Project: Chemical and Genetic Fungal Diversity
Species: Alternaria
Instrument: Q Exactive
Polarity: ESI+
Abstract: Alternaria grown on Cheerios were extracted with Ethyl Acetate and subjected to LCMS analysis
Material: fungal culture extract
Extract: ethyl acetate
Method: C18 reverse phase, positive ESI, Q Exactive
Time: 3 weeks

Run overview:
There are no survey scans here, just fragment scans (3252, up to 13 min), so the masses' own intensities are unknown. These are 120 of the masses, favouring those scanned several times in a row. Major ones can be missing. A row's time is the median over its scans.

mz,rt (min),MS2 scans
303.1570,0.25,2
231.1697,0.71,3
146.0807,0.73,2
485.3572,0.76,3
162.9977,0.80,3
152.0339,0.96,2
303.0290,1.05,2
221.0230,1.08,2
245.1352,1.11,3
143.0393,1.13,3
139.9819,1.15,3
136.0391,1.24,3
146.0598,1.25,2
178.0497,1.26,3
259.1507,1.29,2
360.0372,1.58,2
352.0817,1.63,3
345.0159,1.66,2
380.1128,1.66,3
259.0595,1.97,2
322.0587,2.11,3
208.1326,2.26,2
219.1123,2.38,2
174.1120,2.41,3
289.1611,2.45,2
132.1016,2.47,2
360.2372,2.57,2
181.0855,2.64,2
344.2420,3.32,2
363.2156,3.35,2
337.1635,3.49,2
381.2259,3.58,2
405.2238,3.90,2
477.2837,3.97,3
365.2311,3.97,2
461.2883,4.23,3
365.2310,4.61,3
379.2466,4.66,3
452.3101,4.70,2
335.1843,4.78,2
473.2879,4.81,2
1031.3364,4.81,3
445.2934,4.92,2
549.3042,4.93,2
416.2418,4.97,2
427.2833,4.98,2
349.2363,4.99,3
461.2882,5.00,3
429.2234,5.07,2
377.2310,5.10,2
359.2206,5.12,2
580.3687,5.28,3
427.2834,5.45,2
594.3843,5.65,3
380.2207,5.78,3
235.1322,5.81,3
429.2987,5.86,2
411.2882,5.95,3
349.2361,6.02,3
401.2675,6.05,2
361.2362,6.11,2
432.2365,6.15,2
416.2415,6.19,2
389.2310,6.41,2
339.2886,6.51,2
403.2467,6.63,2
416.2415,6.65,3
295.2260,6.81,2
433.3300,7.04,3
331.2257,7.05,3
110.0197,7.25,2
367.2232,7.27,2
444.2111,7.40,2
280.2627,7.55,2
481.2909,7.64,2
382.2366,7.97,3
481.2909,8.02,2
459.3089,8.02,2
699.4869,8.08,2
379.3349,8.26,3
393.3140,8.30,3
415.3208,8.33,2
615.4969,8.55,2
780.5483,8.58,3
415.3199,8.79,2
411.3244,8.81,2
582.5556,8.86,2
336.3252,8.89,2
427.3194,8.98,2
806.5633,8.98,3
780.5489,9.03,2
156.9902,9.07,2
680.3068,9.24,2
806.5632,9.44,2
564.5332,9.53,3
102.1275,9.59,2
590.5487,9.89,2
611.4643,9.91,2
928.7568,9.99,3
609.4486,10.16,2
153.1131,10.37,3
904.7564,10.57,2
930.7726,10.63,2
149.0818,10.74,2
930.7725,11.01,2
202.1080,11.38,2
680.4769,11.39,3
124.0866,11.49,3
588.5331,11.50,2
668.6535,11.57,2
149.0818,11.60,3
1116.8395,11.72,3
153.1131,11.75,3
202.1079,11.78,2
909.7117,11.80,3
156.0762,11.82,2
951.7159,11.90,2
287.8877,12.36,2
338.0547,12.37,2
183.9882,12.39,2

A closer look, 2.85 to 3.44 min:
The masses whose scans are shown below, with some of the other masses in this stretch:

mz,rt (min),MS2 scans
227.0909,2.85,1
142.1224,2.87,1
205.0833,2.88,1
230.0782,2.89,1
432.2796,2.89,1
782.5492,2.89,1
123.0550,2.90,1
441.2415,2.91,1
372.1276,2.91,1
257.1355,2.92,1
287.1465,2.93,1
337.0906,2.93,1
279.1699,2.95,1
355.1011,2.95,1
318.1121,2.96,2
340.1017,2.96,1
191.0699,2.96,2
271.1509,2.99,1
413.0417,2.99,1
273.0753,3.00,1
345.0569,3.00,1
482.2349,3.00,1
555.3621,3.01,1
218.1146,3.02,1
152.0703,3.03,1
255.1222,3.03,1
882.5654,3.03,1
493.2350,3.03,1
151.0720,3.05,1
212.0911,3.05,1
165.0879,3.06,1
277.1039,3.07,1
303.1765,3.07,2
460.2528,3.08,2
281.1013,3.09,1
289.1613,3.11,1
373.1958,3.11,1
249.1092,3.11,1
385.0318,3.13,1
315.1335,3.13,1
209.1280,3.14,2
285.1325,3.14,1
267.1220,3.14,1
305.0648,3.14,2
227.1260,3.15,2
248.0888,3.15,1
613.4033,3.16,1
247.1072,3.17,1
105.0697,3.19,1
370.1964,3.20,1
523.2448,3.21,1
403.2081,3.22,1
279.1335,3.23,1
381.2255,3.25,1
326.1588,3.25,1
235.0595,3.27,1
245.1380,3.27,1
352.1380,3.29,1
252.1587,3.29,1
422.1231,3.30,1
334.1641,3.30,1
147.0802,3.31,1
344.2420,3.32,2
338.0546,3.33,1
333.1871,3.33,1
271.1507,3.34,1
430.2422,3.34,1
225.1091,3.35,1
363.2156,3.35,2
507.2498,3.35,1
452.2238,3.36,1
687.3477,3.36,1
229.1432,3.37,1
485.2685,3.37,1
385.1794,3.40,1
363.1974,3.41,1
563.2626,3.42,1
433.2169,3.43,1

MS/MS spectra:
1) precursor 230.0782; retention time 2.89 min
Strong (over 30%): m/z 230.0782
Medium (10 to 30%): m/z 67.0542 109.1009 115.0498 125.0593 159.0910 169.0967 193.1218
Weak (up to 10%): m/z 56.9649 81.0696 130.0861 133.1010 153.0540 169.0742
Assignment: Likely formula C11H13NO3 ([M+Na]+, ion C11H13NNaO3+). Another ion of the same compound would help confirm this.
Assigned peaks:
m/z 67.0542 C5H7+
m/z 81.0696 C6H9+
m/z 109.1009 C8H13+
m/z 125.0593 C7H9O2+
m/z 133.1010 C10H13+
m/z 153.0540 C8H9O3+
m/z 230.0782 precursor

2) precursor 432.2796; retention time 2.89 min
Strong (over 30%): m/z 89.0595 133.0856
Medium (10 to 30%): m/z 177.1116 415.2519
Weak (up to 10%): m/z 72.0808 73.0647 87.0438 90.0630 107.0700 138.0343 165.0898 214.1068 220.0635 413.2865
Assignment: Likely Nonaethylene glycol, OCCOCCOCCOCCOCCOCCOCCOCCOCCO (C18H38O10, [M+NH4]+). Class: Organooxygen compounds.
Ranked candidates for C18H38O10 [M+NH4]+:
Nonaethylene glycol, OCCOCCOCCOCCOCCOCCOCCOCCOCCO: 87%
none of these: 13%
Assigned peaks:
m/z 87.0438 C4H7O2+
m/z 89.0595 C4H9O2+ (*CCOCCO)
m/z 133.0856 C6H13O3+ (*CCOCCOCCO)
m/z 177.1116 C8H17O4+ (*CCOCCOCCOCCO)
m/z 415.2519 C18H39O10+

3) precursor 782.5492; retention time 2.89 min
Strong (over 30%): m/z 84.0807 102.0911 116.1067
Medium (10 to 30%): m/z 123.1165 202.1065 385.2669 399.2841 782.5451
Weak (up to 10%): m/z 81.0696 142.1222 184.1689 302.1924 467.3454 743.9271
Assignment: By mass alone: 123.1165 C9H15+, 116.1067 C6H14NO+, 102.0911 C5H12NO+, 84.0807 C5H10N+, 81.0696 C6H9+. Possible markers: 84.0807 (lysine or pipecolate immonium).

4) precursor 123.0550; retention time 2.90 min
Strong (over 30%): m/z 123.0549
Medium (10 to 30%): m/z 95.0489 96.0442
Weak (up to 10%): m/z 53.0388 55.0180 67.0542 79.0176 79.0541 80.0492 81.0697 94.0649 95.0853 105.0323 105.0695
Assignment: Ion formula C6H7N2O+; adduct and structure open.

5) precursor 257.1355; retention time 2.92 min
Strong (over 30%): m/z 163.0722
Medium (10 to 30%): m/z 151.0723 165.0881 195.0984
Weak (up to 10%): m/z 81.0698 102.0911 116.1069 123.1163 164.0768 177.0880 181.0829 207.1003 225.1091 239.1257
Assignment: Tentative composition C11H22NaO5+. The call may need more than this one scan.
Assigned peaks:
m/z 123.1163 C9H15+
m/z 151.0723 C7H12NaO2+
m/z 165.0881 C8H14NaO2+
m/z 181.0829 C8H14NaO3+
m/z 195.0984 C9H16NaO3+
m/z 225.1091 C10H18NaO4+

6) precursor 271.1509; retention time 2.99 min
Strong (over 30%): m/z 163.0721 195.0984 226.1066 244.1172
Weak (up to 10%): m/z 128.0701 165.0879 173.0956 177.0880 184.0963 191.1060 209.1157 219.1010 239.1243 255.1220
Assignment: Tentative composition C10H19N6O3+. Another ion of the same compound would help confirm this. Some main peaks are unassigned, so the spectrum may be mixed.

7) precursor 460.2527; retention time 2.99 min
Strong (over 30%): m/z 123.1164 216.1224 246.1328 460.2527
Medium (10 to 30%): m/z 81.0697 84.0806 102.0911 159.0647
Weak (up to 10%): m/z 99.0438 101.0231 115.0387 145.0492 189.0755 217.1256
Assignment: Tentative composition C22H38NO9+.
Assigned peaks:
m/z 81.0697 C6H9+
m/z 84.0806 C5H10N+
m/z 99.0438 C5H7O2+
m/z 101.0231 C4H5O3+
m/z 102.0911 C5H12NO+
m/z 115.0387 C5H7O3+
m/z 123.1164 C9H15+
m/z 145.0492 C6H9O4+
m/z 159.0647 C7H11O4+
m/z 189.0755 C8H13O5+
m/z 216.1224 C10H18NO4+
m/z 246.1328 C11H20NO5+
m/z 460.2527 precursor

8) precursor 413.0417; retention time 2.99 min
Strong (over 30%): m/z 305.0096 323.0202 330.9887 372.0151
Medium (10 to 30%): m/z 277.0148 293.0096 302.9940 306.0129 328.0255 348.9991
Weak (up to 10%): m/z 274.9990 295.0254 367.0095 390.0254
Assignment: Probably not a sample metabolite as such: iron adduct ion, FeC18H17N2O6+.

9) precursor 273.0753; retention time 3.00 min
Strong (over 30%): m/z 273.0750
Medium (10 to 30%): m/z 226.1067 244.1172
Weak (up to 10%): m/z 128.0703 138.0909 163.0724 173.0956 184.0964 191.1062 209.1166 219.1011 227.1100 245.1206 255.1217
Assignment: Tentative composition C15H13O5+.

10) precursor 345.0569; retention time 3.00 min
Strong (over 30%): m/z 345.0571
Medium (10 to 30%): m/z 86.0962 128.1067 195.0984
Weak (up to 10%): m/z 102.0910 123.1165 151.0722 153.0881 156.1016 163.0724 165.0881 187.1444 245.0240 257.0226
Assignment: By mass alone: 128.1067 C7H14NO+, 123.1165 C9H15+, 102.0910 C5H12NO+, 86.0962 C5H12N+. Possible markers: 86.0962 (leucine or isoleucine immonium).

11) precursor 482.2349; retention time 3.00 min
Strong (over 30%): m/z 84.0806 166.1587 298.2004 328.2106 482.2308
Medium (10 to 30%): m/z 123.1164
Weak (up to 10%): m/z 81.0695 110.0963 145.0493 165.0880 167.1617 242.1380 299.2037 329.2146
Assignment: By mass alone: 166.1587 C11H20N+, 123.1164 C9H15+, 110.0963 C7H12N+, 84.0806 C5H10N+. Possible markers: 84.0806 (lysine or pipecolate immonium). Ranked ion formulas (unconfirmed): C22H37NNaO9+, score 0.20.

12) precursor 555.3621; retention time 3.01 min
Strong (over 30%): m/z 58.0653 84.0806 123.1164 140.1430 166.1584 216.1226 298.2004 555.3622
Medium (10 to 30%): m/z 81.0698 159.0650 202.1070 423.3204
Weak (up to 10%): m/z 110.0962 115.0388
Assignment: Likely formula C29H50N2O8 ([M+H]+, ion C29H51N2O8+).
Assigned peaks:
m/z 58.0653 C3H8N+
m/z 81.0698 C6H9+
m/z 84.0806 C5H10N+
m/z 110.0962 C7H12N+
m/z 115.0388 C5H7O3+
m/z 123.1164 C9H15+
m/z 140.1430 C9H18N+
m/z 159.0650 C7H11O4+
m/z 166.1584 C11H20N+
m/z 202.1070 C9H16NO4+
m/z 216.1226 C10H18NO4+
m/z 298.2004 C16H28NO4+
m/z 423.3204 C24H43N2O4+
m/z 555.3622 precursor

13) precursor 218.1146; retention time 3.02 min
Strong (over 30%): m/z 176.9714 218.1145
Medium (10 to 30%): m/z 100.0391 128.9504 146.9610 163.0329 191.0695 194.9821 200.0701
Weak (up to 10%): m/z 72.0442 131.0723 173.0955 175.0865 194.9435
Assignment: Ion formula C11H17NNaO2+; adduct and structure open. Another ion of the same compound would help confirm this. Some main peaks are unassigned, so the spectrum may be mixed.

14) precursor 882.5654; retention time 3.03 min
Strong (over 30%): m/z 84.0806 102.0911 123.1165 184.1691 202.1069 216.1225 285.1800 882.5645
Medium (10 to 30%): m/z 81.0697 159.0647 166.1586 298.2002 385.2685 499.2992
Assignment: By mass alone: 166.1586 C11H20N+, 159.0647 C7H11O4+, 123.1165 C9H15+, 102.0911 C5H12NO+, 84.0806 C5H10N+, 81.0697 C6H9+. Possible markers: 84.0806 (lysine or pipecolate immonium).

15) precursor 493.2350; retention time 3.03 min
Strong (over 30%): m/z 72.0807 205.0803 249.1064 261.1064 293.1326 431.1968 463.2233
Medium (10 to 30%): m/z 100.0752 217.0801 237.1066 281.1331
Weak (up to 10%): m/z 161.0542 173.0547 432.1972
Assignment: By mass alone: 100.0752 C5H10NO+, 72.0807 C4H10N+.

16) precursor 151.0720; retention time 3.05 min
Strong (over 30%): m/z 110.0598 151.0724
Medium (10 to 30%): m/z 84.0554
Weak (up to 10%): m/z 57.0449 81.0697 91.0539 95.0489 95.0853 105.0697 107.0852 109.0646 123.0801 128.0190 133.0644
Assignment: By mass alone: 110.0598 C6H8NO+, 109.0646 C7H9O+, 95.0853 C7H11+, 84.0554 C3H6N3+, 81.0697 C6H9+, 57.0449 C2H5N2+.

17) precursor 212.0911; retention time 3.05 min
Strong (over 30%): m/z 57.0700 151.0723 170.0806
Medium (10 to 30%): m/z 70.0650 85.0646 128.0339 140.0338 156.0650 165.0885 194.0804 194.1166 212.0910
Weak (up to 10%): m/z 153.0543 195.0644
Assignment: Likely formula C10H13NO4 ([M+H]+, ion C10H14NO4+).
Assigned peaks:
m/z 57.0700 C4H9+
m/z 70.0650 C4H8N+
m/z 85.0646 C5H9O+
m/z 128.0339 C5H6NO3+
m/z 140.0338 C6H6NO3+
m/z 153.0543 C8H9O3+
m/z 156.0650 C7H10NO3+
m/z 170.0806 C8H12NO3+
m/z 194.0804 C10H12NO3+
m/z 195.0644 C10H11O4+
m/z 212.0910 precursor

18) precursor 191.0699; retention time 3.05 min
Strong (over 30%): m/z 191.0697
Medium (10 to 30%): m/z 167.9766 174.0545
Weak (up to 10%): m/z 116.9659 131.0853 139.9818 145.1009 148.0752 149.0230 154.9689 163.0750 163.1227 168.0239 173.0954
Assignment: Tentative composition C11H11O3+. A better scan would help confirm this.

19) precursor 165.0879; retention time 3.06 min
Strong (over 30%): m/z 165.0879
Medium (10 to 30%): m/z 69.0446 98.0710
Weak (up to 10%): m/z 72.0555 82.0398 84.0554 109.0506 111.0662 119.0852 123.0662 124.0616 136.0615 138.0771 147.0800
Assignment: Likely formula C6H8N6 ([M+H]+, ion C6H9N6+).
Assigned peaks:
m/z 69.0446 C3H5N2+
m/z 82.0398 C3H4N3+
m/z 84.0554 C3H6N3+
m/z 98.0710 C4H8N3+
m/z 109.0506 C4H5N4+
m/z 111.0662 C4H7N4+
m/z 123.0662 C5H7N4+
m/z 136.0615 C5H6N5+
m/z 138.0771 C5H8N5+
m/z 165.0879 precursor

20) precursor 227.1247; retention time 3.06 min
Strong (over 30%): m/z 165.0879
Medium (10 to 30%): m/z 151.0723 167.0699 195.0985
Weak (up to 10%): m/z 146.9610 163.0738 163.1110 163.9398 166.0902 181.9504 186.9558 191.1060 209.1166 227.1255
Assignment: Tentative composition C10H20NaO4+. Another ion of the same compound would help confirm this.
Assigned peaks:
m/z 151.0723 C7H12NaO2+
m/z 165.0879 C8H14NaO2+
m/z 195.0985 C9H16NaO3+
m/z 227.1255 precursor

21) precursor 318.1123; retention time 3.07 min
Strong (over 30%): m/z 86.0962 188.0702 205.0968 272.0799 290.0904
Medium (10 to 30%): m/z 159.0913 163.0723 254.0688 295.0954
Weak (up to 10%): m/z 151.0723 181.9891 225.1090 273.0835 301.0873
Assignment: By mass alone: 159.0913 C10H11N2+, 86.0962 C5H12N+. Possible markers: 86.0962 (leucine or isoleucine immonium).

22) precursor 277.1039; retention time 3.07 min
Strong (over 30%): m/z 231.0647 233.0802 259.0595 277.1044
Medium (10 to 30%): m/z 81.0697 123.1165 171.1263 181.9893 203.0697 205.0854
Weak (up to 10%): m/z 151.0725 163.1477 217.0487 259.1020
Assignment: Ion formula C13H18NaO5+; adduct and structure open. A better scan would help confirm this.

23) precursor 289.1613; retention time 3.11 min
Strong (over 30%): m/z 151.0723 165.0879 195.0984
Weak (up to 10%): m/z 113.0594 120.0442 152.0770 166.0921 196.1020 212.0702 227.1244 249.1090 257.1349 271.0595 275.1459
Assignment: Ion formula C10H21N6O4+; adduct and structure open. Class: Organooxygen compounds.
Assigned peaks:
m/z 195.0984 C7H11N6O+
m/z 227.1244 C8H15N6O2+

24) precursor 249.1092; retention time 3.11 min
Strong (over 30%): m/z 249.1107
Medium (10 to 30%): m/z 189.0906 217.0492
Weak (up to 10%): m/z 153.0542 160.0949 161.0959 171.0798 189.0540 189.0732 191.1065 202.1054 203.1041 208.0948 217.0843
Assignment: Tentative composition C14H17O4+.
Assigned peaks:
m/z 153.0542 C8H9O3+
m/z 161.0959 C11H13O+
m/z 171.0798 C12H11O+
m/z 189.0540 C11H9O3+
m/z 189.0906 C12H13O2+
m/z 191.1065 C12H15O2+
m/z 249.1107 precursor

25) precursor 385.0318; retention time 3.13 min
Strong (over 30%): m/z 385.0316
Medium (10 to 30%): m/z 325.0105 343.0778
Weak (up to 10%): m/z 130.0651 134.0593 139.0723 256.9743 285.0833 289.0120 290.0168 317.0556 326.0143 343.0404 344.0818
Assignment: Likely formula C14H16Cl2N2O5 ([M+Na]+, ion C14H16Cl2N2NaO5+). Another ion of the same compound would help confirm this.
Assigned peaks:
m/z 134.0593 C8H8NO+
m/z 289.0120 C9H12Cl2N2NaO3+
m/z 325.0105 C12H12Cl2N2NaO3+
m/z 385.0316 precursor

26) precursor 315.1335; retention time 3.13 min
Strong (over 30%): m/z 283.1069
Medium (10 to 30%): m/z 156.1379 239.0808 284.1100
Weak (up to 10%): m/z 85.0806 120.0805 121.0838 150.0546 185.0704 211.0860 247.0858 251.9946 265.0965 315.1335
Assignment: Tentative composition C17H19N2O4+.
Assigned peaks:
m/z 120.0805 C8H10N+
m/z 211.0860 C13H11N2O+
m/z 239.0808 C14H11N2O2+
m/z 247.0858 C16H11N2O+
m/z 283.1069 C16H15N2O3+
m/z 315.1335 precursor

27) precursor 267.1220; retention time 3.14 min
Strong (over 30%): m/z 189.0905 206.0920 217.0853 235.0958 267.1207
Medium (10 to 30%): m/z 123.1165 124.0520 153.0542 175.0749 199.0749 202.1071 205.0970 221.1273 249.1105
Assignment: Likely formula C14H18O5 ([M+H]+, ion C14H19O5+).
Assigned peaks:
m/z 123.1165 C9H15+
m/z 124.0520 C7H8O2+•
m/z 153.0542 C8H9O3+
m/z 175.0749 C11H11O2+
m/z 189.0905 C12H13O2+
m/z 199.0749 C13H11O2+
m/z 217.0853 C13H13O3+
m/z 235.0958 C13H15O4+
m/z 267.1207 precursor

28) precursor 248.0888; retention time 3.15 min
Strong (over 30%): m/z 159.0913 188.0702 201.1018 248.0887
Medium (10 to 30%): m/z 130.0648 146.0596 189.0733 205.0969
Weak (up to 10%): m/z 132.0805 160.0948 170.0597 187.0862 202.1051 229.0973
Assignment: Tentative composition C11H15NNaO4+. A better scan would help confirm this.

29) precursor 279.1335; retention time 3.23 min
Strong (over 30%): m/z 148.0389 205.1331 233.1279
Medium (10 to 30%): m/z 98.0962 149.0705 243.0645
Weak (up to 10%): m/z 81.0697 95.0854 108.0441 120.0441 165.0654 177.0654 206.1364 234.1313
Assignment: Tentative composition C14H19N2O4+.
Assigned peaks:
m/z 81.0697 C6H9+
m/z 95.0854 C7H11+
m/z 98.0962 C6H12N+
m/z 108.0441 C6H6NO+
m/z 120.0441 C7H6NO+
m/z 148.0389 C8H6NO2+
m/z 149.0705 C8H9N2O+
m/z 165.0654 C8H9N2O2+
m/z 177.0654 C9H9N2O2+
m/z 205.1331 C12H17N2O+
m/z 233.1279 C13H17N2O2+

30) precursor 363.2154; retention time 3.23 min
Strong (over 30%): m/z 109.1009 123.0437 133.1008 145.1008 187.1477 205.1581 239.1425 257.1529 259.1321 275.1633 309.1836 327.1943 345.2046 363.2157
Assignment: Ion formula C21H31O5+; adduct and structure open.
Assigned peaks:
m/z 109.1009 C8H13+
m/z 123.0437 C7H7O2+
m/z 133.1008 C10H13+
m/z 145.1008 C11H13+
m/z 187.1477 C14H19+
m/z 205.1581 C14H21O+
m/z 257.1529 C17H21O2+
m/z 259.1321 C16H19O3+
m/z 275.1633 C17H23O3+
m/z 309.1836 C21H25O2+
m/z 327.1943 C21H27O3+
m/z 345.2046 C21H29O4+
m/z 363.2157 precursor

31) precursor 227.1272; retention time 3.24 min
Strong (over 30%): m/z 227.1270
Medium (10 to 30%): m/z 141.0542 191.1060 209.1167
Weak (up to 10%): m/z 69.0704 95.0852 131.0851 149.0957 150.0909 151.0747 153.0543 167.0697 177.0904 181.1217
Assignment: Ion formula C12H19O4+; adduct and structure open.
Assigned peaks:
m/z 69.0704 C5H9+
m/z 95.0852 C7H11+
m/z 131.0851 C10H11+
m/z 141.0542 C7H9O3+
m/z 149.0957 C10H13O+
m/z 151.0747 C9H11O2+
m/z 153.0543 C8H9O3+
m/z 167.0697 C9H11O3+
m/z 177.0904 C11H13O2+
m/z 181.1217 C11H17O2+
m/z 191.1060 C12H15O2+
m/z 209.1167 C12H17O3+
m/z 227.1270 precursor

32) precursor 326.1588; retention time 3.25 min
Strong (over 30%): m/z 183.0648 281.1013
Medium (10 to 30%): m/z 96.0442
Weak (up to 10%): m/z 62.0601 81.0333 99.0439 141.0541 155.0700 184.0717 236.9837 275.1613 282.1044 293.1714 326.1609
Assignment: Ion formula C16H24NO6+; adduct and structure open.
Assigned peaks:
m/z 96.0442 C5H6NO+
m/z 183.0648 C9H11O4+
m/z 281.1013 C14H17O6+
m/z 326.1609 precursor

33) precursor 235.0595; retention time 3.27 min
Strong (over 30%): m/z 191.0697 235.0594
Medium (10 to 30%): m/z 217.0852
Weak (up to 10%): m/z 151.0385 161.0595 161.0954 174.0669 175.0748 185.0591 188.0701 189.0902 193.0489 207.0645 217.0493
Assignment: Likely formula C12H10O5 ([M+H]+, ion C12H11O5+).
Ranked candidates for C12H10O5 [M+H]+:
COc1ccc2c(CC(=O)O)cc(=O)oc2c1: 11%
none of these: 89%
Assigned peaks:
m/z 151.0385 C8H7O3+
m/z 161.0595 C10H9O2+
m/z 191.0697 C11H11O3+
m/z 193.0489 C10H9O4+
m/z 207.0645 C11H11O4+
m/z 217.0493 C12H9O4+
m/z 235.0594 precursor

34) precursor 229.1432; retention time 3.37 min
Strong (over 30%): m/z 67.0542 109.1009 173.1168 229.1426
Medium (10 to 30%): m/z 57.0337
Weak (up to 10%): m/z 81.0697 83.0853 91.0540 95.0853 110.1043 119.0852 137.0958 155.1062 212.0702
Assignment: Likely formula C12H20O4 ([M+H]+, ion C12H21O4+).
Assigned peaks:
m/z 57.0337 C3H5O+
m/z 67.0542 C5H7+
m/z 81.0697 C6H9+
m/z 83.0853 C6H11+
m/z 91.0540 C7H7+
m/z 95.0853 C7H11+
m/z 109.1009 C8H13+
m/z 119.0852 C9H11+
m/z 137.0958 C9H13O+
m/z 155.1062 C9H15O2+
m/z 173.1168 C9H17O3+
m/z 229.1426 precursor

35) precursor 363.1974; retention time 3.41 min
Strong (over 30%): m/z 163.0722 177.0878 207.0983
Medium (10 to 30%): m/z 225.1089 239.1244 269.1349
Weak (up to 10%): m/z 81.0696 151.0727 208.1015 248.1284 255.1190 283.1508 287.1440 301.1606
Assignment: Likely formula C13H26N6O6 ([M+H]+, ion C13H27N6O6+). Class: Organonitrogen compounds.
Ranked candidates for C13H26N6O6 [M+H]+:
COCN(CO)c1nc(N(CO)COC)nc(N(COC)COC)n1: 46%
COCN(COC)c1nc(N(CO)CO)nc(N(COC)COC)n1: 23%
none of these: 31%
Assigned peaks:
m/z 163.0722 C6H7N6+
m/z 177.0878 C7H9N6+
m/z 269.1349 C10H17N6O3+
m/z 283.1508 C11H19N6O3+

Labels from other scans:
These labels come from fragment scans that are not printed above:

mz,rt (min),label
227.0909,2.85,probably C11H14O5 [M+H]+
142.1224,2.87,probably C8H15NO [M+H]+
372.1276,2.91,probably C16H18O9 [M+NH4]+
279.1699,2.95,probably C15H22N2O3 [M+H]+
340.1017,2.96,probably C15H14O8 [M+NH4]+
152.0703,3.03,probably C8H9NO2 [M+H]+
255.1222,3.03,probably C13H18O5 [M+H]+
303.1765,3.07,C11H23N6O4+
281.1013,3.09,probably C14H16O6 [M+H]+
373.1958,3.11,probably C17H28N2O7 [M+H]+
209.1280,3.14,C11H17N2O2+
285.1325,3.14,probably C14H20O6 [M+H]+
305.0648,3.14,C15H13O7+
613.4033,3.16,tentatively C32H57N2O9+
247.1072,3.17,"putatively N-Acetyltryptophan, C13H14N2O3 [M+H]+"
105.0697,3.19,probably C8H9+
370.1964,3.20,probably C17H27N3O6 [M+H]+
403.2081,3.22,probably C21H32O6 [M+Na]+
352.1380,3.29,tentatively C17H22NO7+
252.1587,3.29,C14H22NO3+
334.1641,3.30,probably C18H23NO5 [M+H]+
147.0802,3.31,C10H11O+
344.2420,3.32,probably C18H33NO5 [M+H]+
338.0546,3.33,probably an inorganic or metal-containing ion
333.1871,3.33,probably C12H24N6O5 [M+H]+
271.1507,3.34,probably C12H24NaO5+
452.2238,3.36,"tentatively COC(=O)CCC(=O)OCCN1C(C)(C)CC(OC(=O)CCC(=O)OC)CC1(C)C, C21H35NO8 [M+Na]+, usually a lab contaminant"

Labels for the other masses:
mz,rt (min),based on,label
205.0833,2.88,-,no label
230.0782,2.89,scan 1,probably C11H13NO3 [M+Na]+
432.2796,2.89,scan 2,"likely Nonaethylene glycol, C18H38O10 [M+NH4]+, usually a lab contaminant"
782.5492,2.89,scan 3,no label
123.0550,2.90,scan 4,probably C6H7N2O+
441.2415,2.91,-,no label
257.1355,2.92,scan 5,tentatively C11H22NaO5+
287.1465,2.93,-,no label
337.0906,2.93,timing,probably [M+H-H2O]+ of the molecule that gives 372.1276 (C16H18O9)
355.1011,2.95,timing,probably [M+H]+ of the molecule that gives 372.1276 (C16H18O9)
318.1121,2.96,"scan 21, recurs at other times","no label (perhaps background, or a peak's tail)"
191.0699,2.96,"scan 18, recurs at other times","tentatively C11H11O3+ (perhaps background, or a peak's tail)"
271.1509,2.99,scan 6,tentatively C10H19N6O3+ (the spectrum may be mixed)
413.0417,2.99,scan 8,probably an iron adduct ion
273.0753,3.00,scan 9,tentatively C15H13O5+
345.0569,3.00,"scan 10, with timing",probably [M+Na]+ of the molecule that gives 340.1017 (C15H14O8)
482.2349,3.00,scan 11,no label
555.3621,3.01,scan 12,probably C29H50N2O8 [M+H]+
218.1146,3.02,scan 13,probably C11H17NNaO2+ (the spectrum may be mixed)
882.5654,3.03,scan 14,no label
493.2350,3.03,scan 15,no label
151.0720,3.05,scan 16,no label
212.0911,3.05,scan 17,probably C10H13NO4 [M+H]+
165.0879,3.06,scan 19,probably C6H8N6 [M+H]+
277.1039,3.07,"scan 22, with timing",probably [M+Na]+ of the molecule that gives 255.1222 (C13H18O5)
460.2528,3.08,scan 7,tentatively C22H38NO9+
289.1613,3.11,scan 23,C10H21N6O4+
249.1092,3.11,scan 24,tentatively C14H17O4+
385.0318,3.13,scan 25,probably C14H16Cl2N2O5 [M+Na]+
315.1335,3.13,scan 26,tentatively C17H19N2O4+
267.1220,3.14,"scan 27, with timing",probably [M+H-H2O]+ of the molecule that gives 285.1325 (C14H20O6)
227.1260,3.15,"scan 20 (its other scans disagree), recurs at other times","tentatively C10H20NaO4+ (perhaps background, or a peak's tail)"
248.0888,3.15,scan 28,tentatively C11H15NNaO4+
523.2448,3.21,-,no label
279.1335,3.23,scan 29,tentatively C14H19N2O4+
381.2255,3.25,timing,probably [M+H]+ of the molecule that gives 403.2081 (C21H32O6)
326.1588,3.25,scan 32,C16H24NO6+
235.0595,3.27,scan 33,probably C12H10O5 [M+H]+
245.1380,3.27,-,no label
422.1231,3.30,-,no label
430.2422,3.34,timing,"probably [M+H]+ of the molecule that gives 452.2238 (C21H35NO8), usually a lab contaminant"
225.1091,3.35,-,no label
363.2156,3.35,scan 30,C21H31O5+
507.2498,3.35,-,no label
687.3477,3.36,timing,probably [2M+Na]+ of the molecule that gives 333.1871 (C12H24N6O5)
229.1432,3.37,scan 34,probably C12H20O4 [M+H]+
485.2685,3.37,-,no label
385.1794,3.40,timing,probably [M+Na]+ of the molecule that gives 363.1974 (C13H26N6O6)
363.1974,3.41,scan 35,probably C13H26N6O6 [M+H]+
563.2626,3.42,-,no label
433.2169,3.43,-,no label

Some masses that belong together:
- At 2.91 min, 3 masses probably come from one molecule, C16H18O9: 372.1276 [M+NH4]+, 355.1011 [M+H]+ and 337.0906 [M+H-H2O]+.
- At 2.96 min, 2 masses probably come from one molecule, C15H14O8: 340.1017 [M+NH4]+ and 345.0569 [M+Na]+.
- At 3.03 min, 2 masses probably come from one molecule, C13H18O5: 255.1222 [M+H]+ and 277.1039 [M+Na]+.
- At 3.14 min, 2 masses probably come from one molecule, C14H20O6: 285.1325 [M+H]+ and 267.1220 [M+H-H2O]+.
- At 3.22 min, 2 masses probably come from one molecule, C21H32O6: 403.2081 [M+Na]+ and 381.2255 [M+H]+.
- At 3.33 min, 2 masses probably come from one molecule, C12H24N6O5: 333.1871 [M+H]+ and 687.3477 [2M+Na]+.
- At 3.36 min, 2 masses probably come from one molecule, tentatively COC(=O)CCC(=O)OCCN1C(C)(C)CC(OC(=O)CCC(=O)OC)CC1(C)C (C21H35NO8), usually a lab contaminant: 452.2238 [M+Na]+ and 430.2422 [M+H]+.
- At 3.41 min, 2 masses probably come from one molecule, C13H26N6O6: 363.1974 [M+H]+ and 385.1794 [M+Na]+.